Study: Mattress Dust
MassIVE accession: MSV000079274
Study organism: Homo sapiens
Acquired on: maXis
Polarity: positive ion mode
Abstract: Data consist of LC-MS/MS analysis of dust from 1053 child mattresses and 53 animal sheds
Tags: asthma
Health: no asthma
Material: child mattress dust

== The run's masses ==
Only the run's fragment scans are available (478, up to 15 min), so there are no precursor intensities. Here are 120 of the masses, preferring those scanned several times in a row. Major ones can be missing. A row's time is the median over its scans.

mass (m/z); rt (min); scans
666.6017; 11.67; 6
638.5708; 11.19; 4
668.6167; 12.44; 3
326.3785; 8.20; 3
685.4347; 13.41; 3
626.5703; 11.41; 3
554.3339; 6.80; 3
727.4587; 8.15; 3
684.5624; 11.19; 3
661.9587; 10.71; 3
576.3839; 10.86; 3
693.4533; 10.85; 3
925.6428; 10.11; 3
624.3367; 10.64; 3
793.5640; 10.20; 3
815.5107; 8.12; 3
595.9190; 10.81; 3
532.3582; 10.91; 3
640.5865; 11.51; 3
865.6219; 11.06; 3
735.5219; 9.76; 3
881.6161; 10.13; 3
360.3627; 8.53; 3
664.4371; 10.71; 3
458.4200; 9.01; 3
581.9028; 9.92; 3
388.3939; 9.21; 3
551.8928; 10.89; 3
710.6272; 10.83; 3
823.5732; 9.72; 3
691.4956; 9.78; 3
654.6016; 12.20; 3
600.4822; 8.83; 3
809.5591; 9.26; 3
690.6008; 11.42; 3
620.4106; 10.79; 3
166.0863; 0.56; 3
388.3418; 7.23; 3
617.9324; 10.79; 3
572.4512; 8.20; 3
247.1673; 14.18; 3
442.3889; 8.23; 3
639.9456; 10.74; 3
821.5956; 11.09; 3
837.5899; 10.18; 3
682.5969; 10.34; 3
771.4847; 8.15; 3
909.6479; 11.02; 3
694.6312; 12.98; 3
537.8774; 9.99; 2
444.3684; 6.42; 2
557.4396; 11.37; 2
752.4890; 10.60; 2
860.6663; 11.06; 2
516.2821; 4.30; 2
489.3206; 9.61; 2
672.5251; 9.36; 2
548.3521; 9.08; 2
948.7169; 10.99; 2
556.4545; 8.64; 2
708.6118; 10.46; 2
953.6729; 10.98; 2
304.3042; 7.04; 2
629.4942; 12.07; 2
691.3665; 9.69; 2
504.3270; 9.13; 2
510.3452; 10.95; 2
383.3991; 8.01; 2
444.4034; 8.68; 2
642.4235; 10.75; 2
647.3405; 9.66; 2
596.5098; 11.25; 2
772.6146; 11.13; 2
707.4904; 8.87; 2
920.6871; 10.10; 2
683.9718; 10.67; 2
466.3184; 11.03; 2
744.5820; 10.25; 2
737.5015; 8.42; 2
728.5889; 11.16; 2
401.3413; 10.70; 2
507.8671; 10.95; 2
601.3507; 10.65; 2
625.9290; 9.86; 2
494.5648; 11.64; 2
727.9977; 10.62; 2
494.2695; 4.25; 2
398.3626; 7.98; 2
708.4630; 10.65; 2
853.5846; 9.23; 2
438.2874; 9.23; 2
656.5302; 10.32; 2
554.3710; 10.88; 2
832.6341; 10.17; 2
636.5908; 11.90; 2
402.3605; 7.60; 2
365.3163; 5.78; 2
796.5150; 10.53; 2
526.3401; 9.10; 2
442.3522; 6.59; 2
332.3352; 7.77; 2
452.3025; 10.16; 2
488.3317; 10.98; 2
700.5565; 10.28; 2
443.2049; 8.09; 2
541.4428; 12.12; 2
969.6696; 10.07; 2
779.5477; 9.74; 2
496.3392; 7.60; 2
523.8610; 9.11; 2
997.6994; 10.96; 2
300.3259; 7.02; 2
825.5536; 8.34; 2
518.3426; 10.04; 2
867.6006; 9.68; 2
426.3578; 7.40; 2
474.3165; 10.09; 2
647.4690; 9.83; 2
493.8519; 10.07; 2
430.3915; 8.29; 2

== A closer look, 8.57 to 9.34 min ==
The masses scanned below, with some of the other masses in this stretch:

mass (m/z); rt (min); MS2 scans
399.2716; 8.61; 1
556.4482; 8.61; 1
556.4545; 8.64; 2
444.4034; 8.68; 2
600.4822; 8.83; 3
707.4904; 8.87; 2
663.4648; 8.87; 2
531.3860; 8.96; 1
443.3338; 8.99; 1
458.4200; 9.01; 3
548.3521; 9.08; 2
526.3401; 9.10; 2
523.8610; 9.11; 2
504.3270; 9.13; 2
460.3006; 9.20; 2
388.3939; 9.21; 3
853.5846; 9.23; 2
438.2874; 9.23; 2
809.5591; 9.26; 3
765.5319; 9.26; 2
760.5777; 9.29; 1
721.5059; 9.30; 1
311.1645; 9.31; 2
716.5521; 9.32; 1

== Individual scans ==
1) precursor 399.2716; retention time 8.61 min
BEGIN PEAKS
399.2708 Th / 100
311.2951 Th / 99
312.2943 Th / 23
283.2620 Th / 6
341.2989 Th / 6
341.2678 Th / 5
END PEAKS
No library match. Formula candidates: C22H39O6+, score 0.11.

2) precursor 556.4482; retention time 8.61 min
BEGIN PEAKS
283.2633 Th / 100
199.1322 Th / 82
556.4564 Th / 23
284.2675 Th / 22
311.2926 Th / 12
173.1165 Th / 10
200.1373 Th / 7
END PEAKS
Likely formula C28H58O9 ([M+NH4]+, ion C28H62NO9+). This scan alone may not settle the call.
Ranked candidates for C28H58O9 [M+NH4]+:
- 0.48 Octaethylene glycol monododecyl ether, CCCCCCCCCCCCOCCOCCOCCOCCOCCOCCOCCOCCO
- 0.52 other
Peaks:
- 283.2633 = C18H35O2+
- 199.1322 = C11H19O3+
- 173.1165 = C9H17O3+

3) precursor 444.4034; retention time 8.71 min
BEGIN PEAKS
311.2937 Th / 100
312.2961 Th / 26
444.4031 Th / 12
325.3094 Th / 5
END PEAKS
Ion formula probably C26H54NO4+.
Ranked candidates for C26H54NO4 [M]+:
- 0.11 CCCCCCCCCCCCCCCCCC(=O)OCC[N+](C)(C)CCOCCO (in silico)
- 0.89 other
Peaks:
- 444.4031 = C26H54NO4+ precursor
- 325.3094 = C21H41O2+
- 311.2937 = C20H39O2+

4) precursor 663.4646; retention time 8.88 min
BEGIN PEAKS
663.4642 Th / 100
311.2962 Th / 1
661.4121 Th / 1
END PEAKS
Likely formula C33H68O11 ([M+Na]+, ion C33H68NaO11+). Another ion of the same compound would help confirm this.
Peaks:
- 663.4642 = C33H68NaO11+ precursor
- 311.2962 = C20H39O2+

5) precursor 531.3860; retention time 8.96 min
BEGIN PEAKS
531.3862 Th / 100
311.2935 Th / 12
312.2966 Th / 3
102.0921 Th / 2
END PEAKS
Ion formula probably C27H56NaO8+. Another ion of the same compound would help confirm this.
Peaks:
- 531.3862 = C27H56NaO8+ precursor
- 311.2935 = C20H39O2+

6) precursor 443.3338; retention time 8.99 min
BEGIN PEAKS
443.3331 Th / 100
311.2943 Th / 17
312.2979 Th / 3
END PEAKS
Likely formula C23H48O6 ([M+Na]+, ion C23H48NaO6+). Another ion of the same compound would help confirm this.
Peaks:
- 443.3331 = C23H48NaO6+ precursor
- 311.2943 = C20H39O2+

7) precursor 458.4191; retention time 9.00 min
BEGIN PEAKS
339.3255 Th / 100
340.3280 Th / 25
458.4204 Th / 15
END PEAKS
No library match. Formula candidates: C27H56NO4+, score 0.49.

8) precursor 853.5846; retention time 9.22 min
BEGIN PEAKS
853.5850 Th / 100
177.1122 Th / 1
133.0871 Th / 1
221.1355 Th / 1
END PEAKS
Likely formula C42H86O15 ([M+Na]+, ion C42H86NaO15+). Another ion of the same compound would help confirm this.

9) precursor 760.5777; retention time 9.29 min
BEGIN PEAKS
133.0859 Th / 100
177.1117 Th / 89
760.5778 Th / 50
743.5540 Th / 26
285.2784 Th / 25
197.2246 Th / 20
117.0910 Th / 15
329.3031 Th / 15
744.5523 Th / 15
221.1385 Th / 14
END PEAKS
[M+NH4]+ of C38H78O13; a weak lead is CCCCCCCCCCCCCCOCCOCCOCCOCCOCCOCCOCCOCCOCCOCCOCCOCCO or something close to it. Likely class: Organooxygen compounds.
Ranked candidates for C38H78O13 [M+NH4]+:
- 0.38 CCCCCCCCCCCCCCOCCOCCOCCOCCOCCOCCOCCOCCOCCOCCOCCOCCO
- 0.62 other
Peaks:
- 760.5778 = C38H82NO13+ precursor
- 744.5523 = C37H78NO13+
- 743.5540 = C38H79O13+
- 329.3031 = C20H41O3+
- 285.2784 = C18H37O2+
- 221.1385 = C10H21O5+
- 197.2246 = C14H29+
- 117.0910 = C6H13O2+

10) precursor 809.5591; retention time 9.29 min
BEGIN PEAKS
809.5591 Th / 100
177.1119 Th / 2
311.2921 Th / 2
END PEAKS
Likely formula C40H82O14 ([M+Na]+, ion C40H82NaO14+). Another ion of the same compound would help confirm this.
Peaks:
- 809.5591 = C40H82NaO14+ precursor
- 311.2921 = C20H39O2+

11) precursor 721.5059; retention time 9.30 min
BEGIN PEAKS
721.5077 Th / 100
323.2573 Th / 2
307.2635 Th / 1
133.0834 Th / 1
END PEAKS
Likely formula C36H74O12 ([M+Na]+, ion C36H74NaO12+). Another ion of the same compound would help confirm this.

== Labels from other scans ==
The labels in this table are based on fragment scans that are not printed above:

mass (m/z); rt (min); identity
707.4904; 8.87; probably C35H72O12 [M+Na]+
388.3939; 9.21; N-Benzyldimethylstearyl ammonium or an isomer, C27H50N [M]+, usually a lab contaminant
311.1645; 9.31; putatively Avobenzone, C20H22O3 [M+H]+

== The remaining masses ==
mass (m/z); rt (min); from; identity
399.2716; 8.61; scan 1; not assigned
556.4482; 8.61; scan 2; probably C28H58O9 [M+NH4]+
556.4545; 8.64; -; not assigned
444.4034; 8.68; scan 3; tentatively C26H54NO4+
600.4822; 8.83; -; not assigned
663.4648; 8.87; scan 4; probably C33H68O11 [M+Na]+
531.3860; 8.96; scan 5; tentatively C27H56NaO8+
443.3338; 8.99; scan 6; probably C23H48O6 [M+Na]+
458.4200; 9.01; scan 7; not assigned
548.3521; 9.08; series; likely a PEG-type polymer or detergent, in a series 44.026 Da apart in neutral mass
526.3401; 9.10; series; likely a PEG-type polymer or detergent, in a series 44.026 Da apart in neutral mass
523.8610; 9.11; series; likely a PEG-type polymer or detergent, in a series 44.026 Da apart in neutral mass
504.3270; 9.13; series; likely a PEG-type polymer or detergent, in a series 44.026 Da apart in neutral mass
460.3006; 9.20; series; likely a PEG-type polymer or detergent, in a series 44.026 Da apart in neutral mass
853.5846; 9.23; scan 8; probably C42H86O15 [M+Na]+
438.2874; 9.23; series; likely a PEG-type polymer or detergent, in a series 44.026 Da apart in neutral mass
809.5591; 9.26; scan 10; probably C40H82O14 [M+Na]+
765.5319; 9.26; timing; probably [M+Na]+ of the molecule that gives 760.5777 (C38H78O13), usually a lab contaminant
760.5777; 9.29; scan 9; tentatively CCCCCCCCCCCCCCOCCOCCOCCOCCOCCOCCOCCOCCOCCOCCOCCOCCO or an isomer, C38H78O13 [M+NH4]+, usually a lab contaminant
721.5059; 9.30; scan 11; probably C36H74O12 [M+Na]+
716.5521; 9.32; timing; probably [M+NH4]+ of the molecule that gives 721.5059 (C36H74O12)

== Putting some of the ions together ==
- At 9.29 min, 2 masses probably come from one molecule, tentatively CCCCCCCCCCCCCCOCCOCCOCCOCCOCCOCCOCCOCCOCCOCCOCCOCCO or an isomer (C38H78O13), usually a lab contaminant: 760.5777 [M+NH4]+ and 765.5319 [M+Na]+.
- At 9.30 min, 2 masses probably come from one molecule, C36H74O12: 721.5059 [M+Na]+ and 716.5521 [M+NH4]+.